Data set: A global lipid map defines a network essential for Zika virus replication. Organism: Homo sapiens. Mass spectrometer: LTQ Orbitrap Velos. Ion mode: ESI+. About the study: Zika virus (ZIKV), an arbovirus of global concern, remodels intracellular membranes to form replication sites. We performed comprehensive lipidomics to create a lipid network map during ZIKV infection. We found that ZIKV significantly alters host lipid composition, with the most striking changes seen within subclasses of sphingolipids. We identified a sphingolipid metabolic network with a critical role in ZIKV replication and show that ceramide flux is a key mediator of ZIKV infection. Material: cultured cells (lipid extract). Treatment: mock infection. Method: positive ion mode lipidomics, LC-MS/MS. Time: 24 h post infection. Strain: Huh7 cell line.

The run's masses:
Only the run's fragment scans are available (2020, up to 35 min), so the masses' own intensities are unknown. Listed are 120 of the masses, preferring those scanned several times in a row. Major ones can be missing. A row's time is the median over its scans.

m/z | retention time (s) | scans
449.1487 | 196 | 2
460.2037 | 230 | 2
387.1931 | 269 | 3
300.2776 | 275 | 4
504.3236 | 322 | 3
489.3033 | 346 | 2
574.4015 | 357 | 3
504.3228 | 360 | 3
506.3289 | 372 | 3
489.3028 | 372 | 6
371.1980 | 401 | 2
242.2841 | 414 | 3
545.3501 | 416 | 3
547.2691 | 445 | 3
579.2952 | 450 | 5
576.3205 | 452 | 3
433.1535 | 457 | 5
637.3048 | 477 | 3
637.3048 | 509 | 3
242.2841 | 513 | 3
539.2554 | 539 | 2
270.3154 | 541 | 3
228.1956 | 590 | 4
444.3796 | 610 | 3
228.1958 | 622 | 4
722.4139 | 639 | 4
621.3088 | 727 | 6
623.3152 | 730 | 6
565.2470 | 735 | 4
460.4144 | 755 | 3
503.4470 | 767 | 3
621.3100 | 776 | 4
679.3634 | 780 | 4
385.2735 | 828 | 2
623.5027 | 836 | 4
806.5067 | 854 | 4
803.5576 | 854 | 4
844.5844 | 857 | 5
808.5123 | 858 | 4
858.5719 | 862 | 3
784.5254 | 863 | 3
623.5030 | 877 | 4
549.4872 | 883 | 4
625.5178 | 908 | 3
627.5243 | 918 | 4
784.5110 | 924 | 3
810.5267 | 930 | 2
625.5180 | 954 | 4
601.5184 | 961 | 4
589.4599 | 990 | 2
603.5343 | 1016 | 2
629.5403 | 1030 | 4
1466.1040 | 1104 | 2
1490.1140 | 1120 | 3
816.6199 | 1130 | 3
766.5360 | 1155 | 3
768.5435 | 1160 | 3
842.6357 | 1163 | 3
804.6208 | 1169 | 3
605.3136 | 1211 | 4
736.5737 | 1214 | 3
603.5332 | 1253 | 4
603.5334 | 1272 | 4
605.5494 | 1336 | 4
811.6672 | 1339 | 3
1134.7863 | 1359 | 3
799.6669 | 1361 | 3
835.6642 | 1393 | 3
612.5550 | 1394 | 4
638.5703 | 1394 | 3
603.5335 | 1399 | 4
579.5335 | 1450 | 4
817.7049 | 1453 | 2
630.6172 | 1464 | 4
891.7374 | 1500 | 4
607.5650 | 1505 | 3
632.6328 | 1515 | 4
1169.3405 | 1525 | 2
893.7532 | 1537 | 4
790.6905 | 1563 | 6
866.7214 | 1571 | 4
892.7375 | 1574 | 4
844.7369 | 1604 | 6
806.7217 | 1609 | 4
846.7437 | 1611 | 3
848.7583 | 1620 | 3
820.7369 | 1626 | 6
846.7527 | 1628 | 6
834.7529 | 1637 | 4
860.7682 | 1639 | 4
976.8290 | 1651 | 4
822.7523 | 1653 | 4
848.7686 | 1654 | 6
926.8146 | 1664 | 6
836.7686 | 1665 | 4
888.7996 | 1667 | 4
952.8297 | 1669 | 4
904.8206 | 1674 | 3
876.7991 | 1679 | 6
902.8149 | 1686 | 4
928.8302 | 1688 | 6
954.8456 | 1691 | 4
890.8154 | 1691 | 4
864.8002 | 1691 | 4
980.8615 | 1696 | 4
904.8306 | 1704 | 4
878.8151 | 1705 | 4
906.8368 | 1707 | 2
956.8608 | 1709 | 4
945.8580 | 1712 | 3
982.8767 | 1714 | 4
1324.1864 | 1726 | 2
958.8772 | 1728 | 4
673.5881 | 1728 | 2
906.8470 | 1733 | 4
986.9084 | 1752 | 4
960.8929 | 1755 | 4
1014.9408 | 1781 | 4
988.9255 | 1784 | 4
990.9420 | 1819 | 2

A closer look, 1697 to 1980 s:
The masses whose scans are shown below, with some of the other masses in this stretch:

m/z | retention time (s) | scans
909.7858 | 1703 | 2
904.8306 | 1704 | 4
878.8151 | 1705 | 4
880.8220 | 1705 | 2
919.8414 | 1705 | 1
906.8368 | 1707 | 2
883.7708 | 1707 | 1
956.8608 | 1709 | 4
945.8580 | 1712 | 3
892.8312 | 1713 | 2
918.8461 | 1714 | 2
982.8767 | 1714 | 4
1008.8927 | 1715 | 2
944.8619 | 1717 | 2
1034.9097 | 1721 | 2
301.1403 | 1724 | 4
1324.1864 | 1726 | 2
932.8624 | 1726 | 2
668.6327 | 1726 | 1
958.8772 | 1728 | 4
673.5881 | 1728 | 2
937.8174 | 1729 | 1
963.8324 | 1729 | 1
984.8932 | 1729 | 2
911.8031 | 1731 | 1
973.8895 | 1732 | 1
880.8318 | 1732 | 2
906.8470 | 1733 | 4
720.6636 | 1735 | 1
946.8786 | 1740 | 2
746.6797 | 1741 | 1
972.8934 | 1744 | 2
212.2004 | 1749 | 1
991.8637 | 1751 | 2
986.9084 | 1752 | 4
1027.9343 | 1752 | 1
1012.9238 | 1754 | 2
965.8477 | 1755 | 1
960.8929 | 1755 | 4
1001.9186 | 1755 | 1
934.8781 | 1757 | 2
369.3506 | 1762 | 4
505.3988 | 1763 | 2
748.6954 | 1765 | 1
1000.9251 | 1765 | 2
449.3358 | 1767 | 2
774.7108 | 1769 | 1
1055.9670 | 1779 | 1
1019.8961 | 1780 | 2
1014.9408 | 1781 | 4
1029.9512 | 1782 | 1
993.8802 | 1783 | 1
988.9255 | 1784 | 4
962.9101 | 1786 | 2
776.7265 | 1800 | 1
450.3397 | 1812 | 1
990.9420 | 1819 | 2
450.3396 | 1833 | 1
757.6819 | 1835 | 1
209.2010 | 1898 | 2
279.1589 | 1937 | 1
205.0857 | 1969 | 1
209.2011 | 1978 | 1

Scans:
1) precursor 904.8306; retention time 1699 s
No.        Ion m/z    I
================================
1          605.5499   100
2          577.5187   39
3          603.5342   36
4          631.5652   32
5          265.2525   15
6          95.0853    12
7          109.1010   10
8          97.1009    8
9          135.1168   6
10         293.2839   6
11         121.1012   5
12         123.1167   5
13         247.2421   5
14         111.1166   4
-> triacylglycerol; TG 54:2; C57H106O6; [M+NH4]+.
Peak assignments:
  95.0853 C7H11+
  97.1009 C7H13+
  109.1010 C8H13+
  111.1166 C8H15+
  121.1012 C9H13+
  123.1167 C9H15+
  135.1168 C10H15+
  247.2421 C18H31+
  265.2525 C18H33O+
  293.2839 C20H37O+
  577.5187 C37H69O4+
  603.5342 C39H71O4+
  605.5499 C39H73O4+
  631.5652 C41H75O4+

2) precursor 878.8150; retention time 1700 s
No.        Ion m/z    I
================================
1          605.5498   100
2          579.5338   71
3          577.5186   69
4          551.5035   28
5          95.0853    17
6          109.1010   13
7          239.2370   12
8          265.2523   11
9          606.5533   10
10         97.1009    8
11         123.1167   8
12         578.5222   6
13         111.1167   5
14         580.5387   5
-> Level 3: TG 52:1 | C55H104O6 | [M+NH4]+.
Peak assignments:
  95.0853 C7H11+
  97.1009 C7H13+
  109.1010 C8H13+
  111.1167 C8H15+
  123.1167 C9H15+
  239.2370 C16H31O+
  265.2523 C18H33O+
  551.5035 C35H67O4+
  577.5186 C37H69O4+
  579.5338 C37H71O4+
  605.5498 C39H73O4+

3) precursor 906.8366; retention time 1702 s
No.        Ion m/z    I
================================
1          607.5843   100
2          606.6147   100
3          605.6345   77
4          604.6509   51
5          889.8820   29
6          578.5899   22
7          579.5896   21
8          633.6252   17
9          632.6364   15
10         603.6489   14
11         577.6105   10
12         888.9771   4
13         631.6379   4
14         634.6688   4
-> Tentative composition C57H110NO6+. What was isolated is the M+2 isotope of that ion.

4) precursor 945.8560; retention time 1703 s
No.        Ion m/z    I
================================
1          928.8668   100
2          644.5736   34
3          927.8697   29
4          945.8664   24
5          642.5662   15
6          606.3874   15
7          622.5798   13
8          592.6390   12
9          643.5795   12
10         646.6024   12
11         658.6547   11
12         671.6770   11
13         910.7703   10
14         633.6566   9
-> The ion is C59H113N2O6+. This ion alone may not settle the call.

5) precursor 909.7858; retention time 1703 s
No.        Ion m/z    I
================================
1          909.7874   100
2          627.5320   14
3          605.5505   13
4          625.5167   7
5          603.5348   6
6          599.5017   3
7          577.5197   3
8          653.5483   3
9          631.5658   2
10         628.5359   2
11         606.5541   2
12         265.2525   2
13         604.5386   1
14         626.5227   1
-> Appears at about the same time as scan 1, and together they fit one molecule, C57H106O6, as [M+NH4]+ there and [M+Na]+ here. So this ion is probably C57H106NaO6+.
Peak assignments:
  265.2525 C18H33O+
  577.5197 C37H69O4+
  603.5348 C39H71O4+
  605.5505 C39H73O4+
  625.5167 C39H70NaO4+
  653.5483 C41H74NaO4+
  909.7874 C57H106NaO6+ precursor

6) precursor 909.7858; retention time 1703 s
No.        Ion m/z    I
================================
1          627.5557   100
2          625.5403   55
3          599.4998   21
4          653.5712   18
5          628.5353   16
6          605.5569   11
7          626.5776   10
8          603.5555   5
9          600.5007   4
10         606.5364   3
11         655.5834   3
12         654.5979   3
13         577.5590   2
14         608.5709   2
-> Comes out with scan 1, and the two masses fit one molecule, C57H106O6, as [M+NH4]+ there and [M+Na]+ here. That would make the ion C57H106NaO6+.
Peak assignments:
  599.4998 C37H68NaO4+
  603.5555 C36H75O6+
  625.5403 C38H73O6+
  627.5557 C38H75O6+

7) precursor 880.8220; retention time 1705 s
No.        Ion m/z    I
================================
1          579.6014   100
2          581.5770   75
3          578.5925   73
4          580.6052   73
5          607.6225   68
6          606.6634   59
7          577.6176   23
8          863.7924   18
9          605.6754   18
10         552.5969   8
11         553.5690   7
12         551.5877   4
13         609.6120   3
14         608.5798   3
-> Tentative composition C55H108NO6+. What was isolated is the M+2 isotope of that ion.

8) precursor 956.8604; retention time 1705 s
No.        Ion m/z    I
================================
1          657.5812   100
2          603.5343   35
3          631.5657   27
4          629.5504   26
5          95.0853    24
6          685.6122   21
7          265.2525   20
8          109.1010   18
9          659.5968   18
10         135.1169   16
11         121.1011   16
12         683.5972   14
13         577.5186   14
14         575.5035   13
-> triacylglycerol; TG 58:4; C61H110O6; [M+NH4]+.
Peak assignments:
  95.0853 C7H11+
  109.1010 C8H13+
  121.1011 C9H13+
  135.1169 C10H15+
  265.2525 C18H33O+
  575.5035 C37H67O4+
  577.5186 C37H69O4+
  603.5343 C39H71O4+
  629.5504 C41H73O4+
  631.5657 C41H75O4+
  657.5812 C43H77O4+
  659.5968 C43H79O4+
  683.5972 C45H79O4+
  685.6122 C45H81O4+

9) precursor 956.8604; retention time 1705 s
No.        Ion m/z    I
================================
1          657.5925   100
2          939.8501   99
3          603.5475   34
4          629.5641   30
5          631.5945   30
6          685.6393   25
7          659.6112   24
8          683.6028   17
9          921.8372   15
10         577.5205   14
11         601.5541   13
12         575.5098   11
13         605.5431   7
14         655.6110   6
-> The ion is C61H114NO6+.

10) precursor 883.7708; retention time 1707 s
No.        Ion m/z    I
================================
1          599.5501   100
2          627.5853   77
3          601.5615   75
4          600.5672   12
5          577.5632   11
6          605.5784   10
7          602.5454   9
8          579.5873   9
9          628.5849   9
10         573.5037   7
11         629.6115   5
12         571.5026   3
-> Comes out with scan 2, and the two masses fit one molecule, C55H104O6, as [M+NH4]+ there and [M+Na]+ here. That would make the ion C55H104NaO6+.

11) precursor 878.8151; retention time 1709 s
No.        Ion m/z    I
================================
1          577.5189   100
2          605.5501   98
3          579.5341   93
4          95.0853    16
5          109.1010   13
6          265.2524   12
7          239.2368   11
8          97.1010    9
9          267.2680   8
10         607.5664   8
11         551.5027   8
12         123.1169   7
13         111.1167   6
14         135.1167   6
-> [M+NH4]+ of TG 52:1, C55H104O6 (rule-based lipid annotation).
Peak assignments:
  95.0853 C7H11+
  97.1010 C7H13+
  109.1010 C8H13+
  111.1167 C8H15+
  123.1169 C9H15+
  135.1167 C10H15+
  239.2368 C16H31O+
  265.2524 C18H33O+
  267.2680 C18H35O+
  551.5027 C35H67O4+
  577.5189 C37H69O4+
  579.5341 C37H71O4+
  605.5501 C39H73O4+
  607.5664 C39H75O4+

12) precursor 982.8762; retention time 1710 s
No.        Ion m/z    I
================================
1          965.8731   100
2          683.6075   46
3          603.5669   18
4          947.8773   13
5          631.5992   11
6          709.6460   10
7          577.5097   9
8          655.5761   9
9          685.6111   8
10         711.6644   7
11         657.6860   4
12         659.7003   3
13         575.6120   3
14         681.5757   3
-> The ion is C63H116NO6+. Estimated probability 1.00.
Peak assignments:
  711.6644 C48H87O3+
  965.8731 C63H115NO5+•

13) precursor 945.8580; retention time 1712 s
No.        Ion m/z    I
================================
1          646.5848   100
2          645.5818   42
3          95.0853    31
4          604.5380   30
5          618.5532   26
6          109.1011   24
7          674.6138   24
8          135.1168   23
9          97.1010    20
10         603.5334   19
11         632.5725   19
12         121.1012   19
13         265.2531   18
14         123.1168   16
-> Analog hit: TG 55:3 | [M+NH4]+ | delta +29.0265 | +CH3N. That gives C59H109NO6 ([M+NH4]+). The scaffold is a hypothesis.
Peak assignments:
  95.0853 C7H11+
  97.1010 C7H13+
  109.1011 C8H13+
  121.1012 C9H13+
  123.1168 C9H15+
  135.1168 C10H15+
  265.2531 C18H33O+
  603.5334 C39H71O4+
  645.5818 C42H77O4+

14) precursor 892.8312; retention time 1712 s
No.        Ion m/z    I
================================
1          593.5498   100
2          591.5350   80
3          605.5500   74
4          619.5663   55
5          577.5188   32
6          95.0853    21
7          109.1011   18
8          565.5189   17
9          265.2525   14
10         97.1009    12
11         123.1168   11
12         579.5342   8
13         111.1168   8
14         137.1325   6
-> [M+NH4]+ of TG 53:1, C56H106O6 (rule-based lipid annotation).
Peak assignments:
  95.0853 C7H11+
  97.1009 C7H13+
  109.1011 C8H13+
  111.1168 C8H15+
  123.1168 C9H15+
  137.1325 C10H17+
  265.2525 C18H33O+
  565.5189 C36H69O4+
  577.5188 C37H69O4+
  579.5342 C37H71O4+
  591.5350 C38H71O4+
  593.5498 C38H73O4+
  605.5500 C39H73O4+
  619.5663 C40H75O4+

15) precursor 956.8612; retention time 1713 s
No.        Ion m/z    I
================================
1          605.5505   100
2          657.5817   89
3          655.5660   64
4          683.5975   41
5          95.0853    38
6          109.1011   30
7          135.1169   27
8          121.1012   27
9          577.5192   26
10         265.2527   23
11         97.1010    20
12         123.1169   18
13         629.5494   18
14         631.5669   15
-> Lipid: TG 58:4 (C61H110O6, [M+NH4]+).
Peak assignments:
  95.0853 C7H11+
  97.1010 C7H13+
  109.1011 C8H13+
  121.1012 C9H13+
  123.1169 C9H15+
  135.1169 C10H15+
  265.2527 C18H33O+
  577.5192 C37H69O4+
  605.5505 C39H73O4+
  629.5494 C41H73O4+
  631.5669 C41H75O4+
  655.5660 C43H75O4+
  657.5817 C43H77O4+
  683.5975 C45H79O4+

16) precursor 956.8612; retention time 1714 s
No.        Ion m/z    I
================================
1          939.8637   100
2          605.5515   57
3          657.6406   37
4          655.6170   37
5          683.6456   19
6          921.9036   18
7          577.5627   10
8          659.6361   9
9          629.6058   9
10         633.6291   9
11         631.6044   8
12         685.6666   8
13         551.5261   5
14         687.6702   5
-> The ion is C61H114NO6+. Estimated probability 0.92. Class: Glycerolipids.
Peak assignments:
  605.5515 C39H73O4+
  629.6058 C39H81O5+
  631.6044 C42H79O3+
  657.6406 C41H85O5+
  939.8637 C61H113NO5+•

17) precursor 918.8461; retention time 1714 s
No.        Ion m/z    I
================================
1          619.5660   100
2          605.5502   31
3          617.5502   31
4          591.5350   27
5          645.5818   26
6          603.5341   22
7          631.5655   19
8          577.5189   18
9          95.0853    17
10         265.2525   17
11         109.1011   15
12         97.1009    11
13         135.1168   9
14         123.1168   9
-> Level 3: TG 55:2 | C58H108O6 | [M+NH4]+.
Peak assignments:
  95.0853 C7H11+
  97.1009 C7H13+
  109.1011 C8H13+
  123.1168 C9H15+
  135.1168 C10H15+
  265.2525 C18H33O+
  577.5189 C37H69O4+
  591.5350 C38H71O4+
  603.5341 C39H71O4+
  605.5502 C39H73O4+
  617.5502 C40H73O4+
  619.5660 C40H75O4+
  631.5655 C41H75O4+
  645.5818 C42H77O4+

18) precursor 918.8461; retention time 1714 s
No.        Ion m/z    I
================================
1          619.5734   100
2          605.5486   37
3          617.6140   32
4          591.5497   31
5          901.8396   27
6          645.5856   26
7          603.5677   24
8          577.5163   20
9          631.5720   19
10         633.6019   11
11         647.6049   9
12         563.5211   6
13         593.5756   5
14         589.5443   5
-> The ion is C58H112NO6+.

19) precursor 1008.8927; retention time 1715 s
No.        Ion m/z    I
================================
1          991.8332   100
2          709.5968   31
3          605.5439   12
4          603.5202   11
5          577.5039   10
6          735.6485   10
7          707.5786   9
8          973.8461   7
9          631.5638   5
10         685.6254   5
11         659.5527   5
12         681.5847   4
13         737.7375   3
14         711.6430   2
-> Tentative composition C65H118NO6+. Much of the strong signal is not assigned to this ion.

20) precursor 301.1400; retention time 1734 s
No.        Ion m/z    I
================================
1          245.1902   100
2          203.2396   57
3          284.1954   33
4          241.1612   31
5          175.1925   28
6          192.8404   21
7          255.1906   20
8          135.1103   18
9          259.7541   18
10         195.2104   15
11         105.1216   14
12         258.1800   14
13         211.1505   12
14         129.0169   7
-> Tentative composition C16H22NaO4+. This scan alone may not settle the call.

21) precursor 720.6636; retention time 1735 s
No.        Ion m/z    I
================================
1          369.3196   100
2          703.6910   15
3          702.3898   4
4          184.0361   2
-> Tentative composition C49H86NO2+. This ion alone may not settle the call. Much of the strong signal is not assigned to this ion.

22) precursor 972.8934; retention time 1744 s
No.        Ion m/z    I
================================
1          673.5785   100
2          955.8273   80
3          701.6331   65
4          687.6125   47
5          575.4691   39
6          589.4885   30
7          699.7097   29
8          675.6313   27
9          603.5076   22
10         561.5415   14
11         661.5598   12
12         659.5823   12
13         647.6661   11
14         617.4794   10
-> The ion is C62H118NO6+.

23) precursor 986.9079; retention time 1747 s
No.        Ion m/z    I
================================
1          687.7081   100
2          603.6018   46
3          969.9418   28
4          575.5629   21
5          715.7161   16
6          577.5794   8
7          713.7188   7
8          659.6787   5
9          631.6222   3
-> Tentative composition C63H120NO6+.

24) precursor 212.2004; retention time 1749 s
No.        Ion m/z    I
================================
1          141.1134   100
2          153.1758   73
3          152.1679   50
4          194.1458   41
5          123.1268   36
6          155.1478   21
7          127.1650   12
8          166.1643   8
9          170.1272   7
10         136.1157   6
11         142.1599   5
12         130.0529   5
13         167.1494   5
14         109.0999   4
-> Tentative composition C13H26NO+. This scan alone may not settle the call. Much of the strong signal is not assigned to this ion.

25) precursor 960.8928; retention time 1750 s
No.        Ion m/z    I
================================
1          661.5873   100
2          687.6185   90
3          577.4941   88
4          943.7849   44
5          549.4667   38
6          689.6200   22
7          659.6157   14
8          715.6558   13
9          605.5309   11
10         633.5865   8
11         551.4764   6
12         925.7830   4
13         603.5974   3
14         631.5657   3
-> The ion is C61H118NO6+. Much of the strong signal is not assigned to this ion.

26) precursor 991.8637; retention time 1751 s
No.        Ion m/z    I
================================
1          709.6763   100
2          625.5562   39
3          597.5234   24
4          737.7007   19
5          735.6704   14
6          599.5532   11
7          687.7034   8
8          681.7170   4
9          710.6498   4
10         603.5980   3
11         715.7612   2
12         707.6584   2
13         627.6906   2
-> The ion is C63H116NaO6+. This scan alone may not settle the call.

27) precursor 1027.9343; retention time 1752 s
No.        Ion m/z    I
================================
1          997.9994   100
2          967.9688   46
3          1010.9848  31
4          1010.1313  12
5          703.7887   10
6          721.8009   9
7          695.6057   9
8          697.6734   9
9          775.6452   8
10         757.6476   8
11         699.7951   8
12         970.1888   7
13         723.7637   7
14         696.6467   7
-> Tentative composition C65H123N2O6+. This ion alone may not settle the call. Much of the strong signal is not assigned to this ion.

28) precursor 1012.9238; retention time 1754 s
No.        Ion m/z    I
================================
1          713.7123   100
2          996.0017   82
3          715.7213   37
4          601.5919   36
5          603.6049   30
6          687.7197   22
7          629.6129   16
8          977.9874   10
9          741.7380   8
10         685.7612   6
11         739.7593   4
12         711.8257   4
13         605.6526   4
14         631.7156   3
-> Tentative composition C65H122NO6+.

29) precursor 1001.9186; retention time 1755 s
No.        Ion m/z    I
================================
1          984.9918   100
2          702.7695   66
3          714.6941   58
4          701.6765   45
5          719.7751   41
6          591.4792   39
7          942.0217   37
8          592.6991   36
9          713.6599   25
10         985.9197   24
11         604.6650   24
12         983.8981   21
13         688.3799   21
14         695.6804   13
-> Tentative composition C63H121N2O6+. This ion alone may not settle the call.

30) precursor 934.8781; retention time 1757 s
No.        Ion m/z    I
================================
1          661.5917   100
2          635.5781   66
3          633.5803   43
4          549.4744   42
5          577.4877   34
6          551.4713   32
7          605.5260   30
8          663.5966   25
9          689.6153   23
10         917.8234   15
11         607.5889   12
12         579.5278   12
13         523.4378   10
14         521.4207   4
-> The ion is C59H116NO6+. Much of the strong signal is not assigned to this ion.

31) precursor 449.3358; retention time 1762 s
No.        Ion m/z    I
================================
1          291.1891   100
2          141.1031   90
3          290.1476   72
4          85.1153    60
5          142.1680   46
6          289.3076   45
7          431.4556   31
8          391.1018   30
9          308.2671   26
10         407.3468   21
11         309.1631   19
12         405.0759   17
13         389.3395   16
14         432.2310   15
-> Tentative composition C26H45N2O4+. This scan alone may not settle the call. Much of the strong signal is not assigned to this ion.

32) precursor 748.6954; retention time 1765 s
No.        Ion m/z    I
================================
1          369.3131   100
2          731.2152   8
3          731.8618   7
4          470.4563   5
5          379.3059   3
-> Tentative composition C51H90NO2+. This scan alone may not settle the call.

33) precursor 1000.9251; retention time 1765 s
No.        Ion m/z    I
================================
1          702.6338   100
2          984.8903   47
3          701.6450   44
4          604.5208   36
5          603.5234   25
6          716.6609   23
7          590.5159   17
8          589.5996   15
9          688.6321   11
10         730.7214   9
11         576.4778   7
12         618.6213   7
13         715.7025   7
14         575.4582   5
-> The ion is C64H122NO6+.

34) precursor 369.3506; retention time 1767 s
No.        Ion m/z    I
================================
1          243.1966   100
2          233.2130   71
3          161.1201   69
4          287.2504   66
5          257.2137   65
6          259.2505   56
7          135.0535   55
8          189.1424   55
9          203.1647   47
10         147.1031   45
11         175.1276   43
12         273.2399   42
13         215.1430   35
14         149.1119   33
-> The ion is C27H45+. This scan alone may not settle the call. Much of the strong signal is not assigned to this ion.

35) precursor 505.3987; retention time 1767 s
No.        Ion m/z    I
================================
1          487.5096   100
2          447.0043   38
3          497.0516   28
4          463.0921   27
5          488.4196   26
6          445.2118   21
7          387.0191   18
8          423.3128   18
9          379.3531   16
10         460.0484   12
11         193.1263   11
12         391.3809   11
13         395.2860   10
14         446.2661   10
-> Tentative composition C30H53N2O4+. This scan alone may not settle the call. Much of the strong signal is not assigned to this ion.

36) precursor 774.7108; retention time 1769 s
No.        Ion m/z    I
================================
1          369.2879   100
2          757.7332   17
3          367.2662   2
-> Tentative composition C53H92NO2+. This scan alone may not settle the call. Much of the strong signal is not assigned to this ion.

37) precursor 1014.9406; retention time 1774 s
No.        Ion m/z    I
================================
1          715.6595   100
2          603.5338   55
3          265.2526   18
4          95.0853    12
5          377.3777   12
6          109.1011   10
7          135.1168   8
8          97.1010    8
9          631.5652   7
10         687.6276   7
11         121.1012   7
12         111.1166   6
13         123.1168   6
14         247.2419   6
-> triacylglycerol; TG 62:3; C65H120O6; [M+NH4]+.
Peak assignments:
  95.0853 C7H11+
  97.1010 C7H13+
  109.1011 C8H13+
  111.1166 C8H15+
  121.1012 C9H13+
  123.1168 C9H15+
  135.1168 C10H15+
  247.2419 C18H31+
  265.2526 C18H33O+
  377.3777 C26H49O+
  603.5338 C39H71O4+
  631.5652 C41H75O4+
  687.6276 C45H83O4+
  715.6595 C47H87O4+

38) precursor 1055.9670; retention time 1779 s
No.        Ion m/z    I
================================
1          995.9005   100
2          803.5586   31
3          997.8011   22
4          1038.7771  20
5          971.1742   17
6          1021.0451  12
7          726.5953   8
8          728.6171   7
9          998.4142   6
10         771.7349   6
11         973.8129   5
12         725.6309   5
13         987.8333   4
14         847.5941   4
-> Tentative composition C67H127N2O6+. This ion alone may not settle the call.

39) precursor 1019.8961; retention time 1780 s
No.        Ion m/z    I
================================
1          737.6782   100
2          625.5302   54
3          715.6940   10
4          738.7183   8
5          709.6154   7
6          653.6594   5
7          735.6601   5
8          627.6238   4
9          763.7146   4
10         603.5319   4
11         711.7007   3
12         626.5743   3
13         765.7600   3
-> Elutes with scan 37, and together they fit one molecule, C65H120O6, as [M+NH4]+ there and [M+Na]+ here. The ion is then C65H120NaO6+.
Peak assignments:
  709.6154 C47H81O4+
  735.6601 C48H88NaO3+

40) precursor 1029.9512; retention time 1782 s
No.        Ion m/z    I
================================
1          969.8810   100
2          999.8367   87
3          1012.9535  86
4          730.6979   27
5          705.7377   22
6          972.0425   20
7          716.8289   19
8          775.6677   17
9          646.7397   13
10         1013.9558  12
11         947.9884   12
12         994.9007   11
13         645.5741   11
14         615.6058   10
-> Tentative composition C65H125N2O6+. This ion alone may not settle the call. Estimated probability 0.90.
Peak assignments:
  615.6058 C42H79O2+
  775.6677 C48H89NO6+•
  969.8810 C63H117O6+ (C2H8N2 lost)
  1012.9535 C65H124N2O5+•

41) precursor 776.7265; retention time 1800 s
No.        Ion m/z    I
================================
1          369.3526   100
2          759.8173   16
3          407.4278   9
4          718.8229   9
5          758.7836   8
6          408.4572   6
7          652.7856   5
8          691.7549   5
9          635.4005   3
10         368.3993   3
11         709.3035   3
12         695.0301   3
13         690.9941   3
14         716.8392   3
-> Probably CE 26:3, C53H90O2, as [M+NH4]+. Estimated probability 0.76.
Peak assignments:
  369.3526 C27H45+
  408.4572 C28H58N+

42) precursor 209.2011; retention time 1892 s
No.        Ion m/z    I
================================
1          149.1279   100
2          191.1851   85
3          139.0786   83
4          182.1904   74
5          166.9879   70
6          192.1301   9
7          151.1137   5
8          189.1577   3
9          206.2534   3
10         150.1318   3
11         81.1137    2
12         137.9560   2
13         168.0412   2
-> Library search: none. No formula scored well. Precursor loses HCN to 182.1904.

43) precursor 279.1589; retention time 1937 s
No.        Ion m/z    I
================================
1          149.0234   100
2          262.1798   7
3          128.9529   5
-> Ion C16H23O4+, likely [M+H]+ of C16H22O4; structure open. Estimated probability 0.98.
Peak assignments:
  149.0234 C8H5O3+ (C8H18O lost)

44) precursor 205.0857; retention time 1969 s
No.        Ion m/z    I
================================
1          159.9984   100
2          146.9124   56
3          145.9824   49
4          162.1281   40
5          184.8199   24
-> Tentative composition C12H13O3+.

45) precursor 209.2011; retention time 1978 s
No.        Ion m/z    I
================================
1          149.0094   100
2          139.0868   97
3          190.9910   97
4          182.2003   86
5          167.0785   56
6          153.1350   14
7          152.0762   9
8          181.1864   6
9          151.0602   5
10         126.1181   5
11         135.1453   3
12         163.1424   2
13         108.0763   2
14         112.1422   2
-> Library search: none. No formula scored well.

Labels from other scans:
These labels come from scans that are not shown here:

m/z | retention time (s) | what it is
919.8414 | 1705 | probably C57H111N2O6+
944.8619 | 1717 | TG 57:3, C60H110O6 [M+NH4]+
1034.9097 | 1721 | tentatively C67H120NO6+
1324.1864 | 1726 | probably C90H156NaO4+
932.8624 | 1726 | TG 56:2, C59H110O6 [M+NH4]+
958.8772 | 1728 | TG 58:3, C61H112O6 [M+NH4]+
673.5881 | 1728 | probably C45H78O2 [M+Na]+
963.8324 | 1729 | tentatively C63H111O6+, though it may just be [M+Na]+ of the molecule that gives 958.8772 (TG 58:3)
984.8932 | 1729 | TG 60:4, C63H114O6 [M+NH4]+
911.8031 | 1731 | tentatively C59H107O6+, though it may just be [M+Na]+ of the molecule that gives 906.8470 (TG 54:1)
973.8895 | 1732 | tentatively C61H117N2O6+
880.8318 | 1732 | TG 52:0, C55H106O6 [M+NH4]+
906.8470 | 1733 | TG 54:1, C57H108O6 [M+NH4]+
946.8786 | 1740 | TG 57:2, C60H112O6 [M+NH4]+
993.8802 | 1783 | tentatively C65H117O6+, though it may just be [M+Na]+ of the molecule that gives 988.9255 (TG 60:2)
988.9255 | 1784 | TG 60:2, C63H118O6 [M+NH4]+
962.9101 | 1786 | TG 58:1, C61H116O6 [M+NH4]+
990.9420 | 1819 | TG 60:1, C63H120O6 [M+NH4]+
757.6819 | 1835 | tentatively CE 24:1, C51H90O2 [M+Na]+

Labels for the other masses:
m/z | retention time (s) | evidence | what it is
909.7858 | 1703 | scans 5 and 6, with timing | probably [M+Na]+ of the molecule that gives 904.8306 (TG 54:2)
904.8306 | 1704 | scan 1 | TG 54:2, C57H106O6 [M+NH4]+
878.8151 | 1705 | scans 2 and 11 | TG 52:1, C55H104O6 [M+NH4]+
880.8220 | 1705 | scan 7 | perhaps an isotope peak of C55H108NO6+
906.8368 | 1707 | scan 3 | perhaps an isotope peak of C57H110NO6+
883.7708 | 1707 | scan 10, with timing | probably [M+Na]+ of the molecule that gives 878.8151 (TG 52:1)
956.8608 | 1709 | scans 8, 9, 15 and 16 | TG 58:4, C61H110O6 [M+NH4]+
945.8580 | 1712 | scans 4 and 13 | probably C59H109NO6 [M+NH4]+
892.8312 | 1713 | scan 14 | TG 53:1, C56H106O6 [M+NH4]+
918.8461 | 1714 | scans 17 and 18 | TG 55:2, C58H108O6 [M+NH4]+
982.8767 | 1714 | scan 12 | C63H116NO6+
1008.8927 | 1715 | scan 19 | tentatively C65H118NO6+ (the spectrum may be mixed)
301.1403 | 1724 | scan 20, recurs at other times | tentatively C16H22NaO4+ (perhaps background, or a peak's tail)
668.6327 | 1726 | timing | probably [M+NH4]+ of the molecule that gives 673.5881 (C45H78O2)
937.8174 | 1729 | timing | probably [M+Na]+ of the molecule that gives 932.8624 (TG 56:2)
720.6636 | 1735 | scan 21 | tentatively C49H86NO2+ (the spectrum may be mixed)
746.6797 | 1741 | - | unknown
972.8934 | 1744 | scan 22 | probably C62H118NO6+
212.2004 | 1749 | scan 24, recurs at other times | tentatively C13H26NO+ (the spectrum may be mixed) (perhaps background, or a peak's tail)
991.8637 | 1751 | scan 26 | probably C63H116NaO6+
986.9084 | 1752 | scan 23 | tentatively C63H120NO6+
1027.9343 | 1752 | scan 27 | tentatively C65H123N2O6+ (the spectrum may be mixed)
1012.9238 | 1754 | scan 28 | tentatively C65H122NO6+
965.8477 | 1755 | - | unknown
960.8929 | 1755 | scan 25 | probably C61H118NO6+ (the spectrum may be mixed)
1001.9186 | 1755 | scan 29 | tentatively C63H121N2O6+
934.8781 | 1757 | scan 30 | probably C59H116NO6+ (the spectrum may be mixed)
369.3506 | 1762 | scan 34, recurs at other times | probably C27H45+ (the spectrum may be mixed) (perhaps background, or a peak's tail)
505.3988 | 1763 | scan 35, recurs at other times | tentatively C30H53N2O4+ (the spectrum may be mixed) (perhaps background, or a peak's tail)
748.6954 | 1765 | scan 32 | tentatively C51H90NO2+
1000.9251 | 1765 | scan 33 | probably C64H122NO6+
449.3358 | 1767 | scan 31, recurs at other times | tentatively C26H45N2O4+ (the spectrum may be mixed) (perhaps background, or a peak's tail)
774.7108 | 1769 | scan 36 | tentatively C53H92NO2+ (the spectrum may be mixed)
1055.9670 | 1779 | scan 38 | tentatively C67H127N2O6+
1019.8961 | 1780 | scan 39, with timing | probably [M+Na]+ of the molecule that gives 1014.9408 (TG 62:3)
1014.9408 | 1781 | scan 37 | TG 62:3, C65H120O6 [M+NH4]+
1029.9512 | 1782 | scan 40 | tentatively C65H125N2O6+
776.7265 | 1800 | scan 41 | likely CE 26:3, C53H90O2 [M+NH4]+
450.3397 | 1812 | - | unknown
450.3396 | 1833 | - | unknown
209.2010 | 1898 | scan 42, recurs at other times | unknown (perhaps background, or a peak's tail)
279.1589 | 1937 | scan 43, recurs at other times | probably C16H22O4 [M+H]+ (perhaps background, or a peak's tail)
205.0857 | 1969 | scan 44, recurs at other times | tentatively C12H13O3+ (perhaps background, or a peak's tail)
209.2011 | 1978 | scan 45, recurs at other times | unknown (perhaps background, or a peak's tail)

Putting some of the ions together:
- At 1704 s, 2 masses probably come from one molecule, TG 54:2 (C57H106O6): 904.8306 [M+NH4]+ and 909.7858 [M+Na]+.
- At 1705 s, 2 masses probably come from one molecule, TG 52:1 (C55H104O6): 878.8151 [M+NH4]+ and 883.7708 [M+Na]+.
- At 1726 s, 2 masses probably come from one molecule, TG 56:2 (C59H110O6): 932.8624 [M+NH4]+ and 937.8174 [M+Na]+.
- At 1728 s, 2 masses probably come from one molecule, C45H78O2: 673.5881 [M+Na]+ and 668.6327 [M+NH4]+.
- At 1781 s, 2 masses probably come from one molecule, TG 62:3 (C65H120O6): 1014.9408 [M+NH4]+ and 1019.8961 [M+Na]+.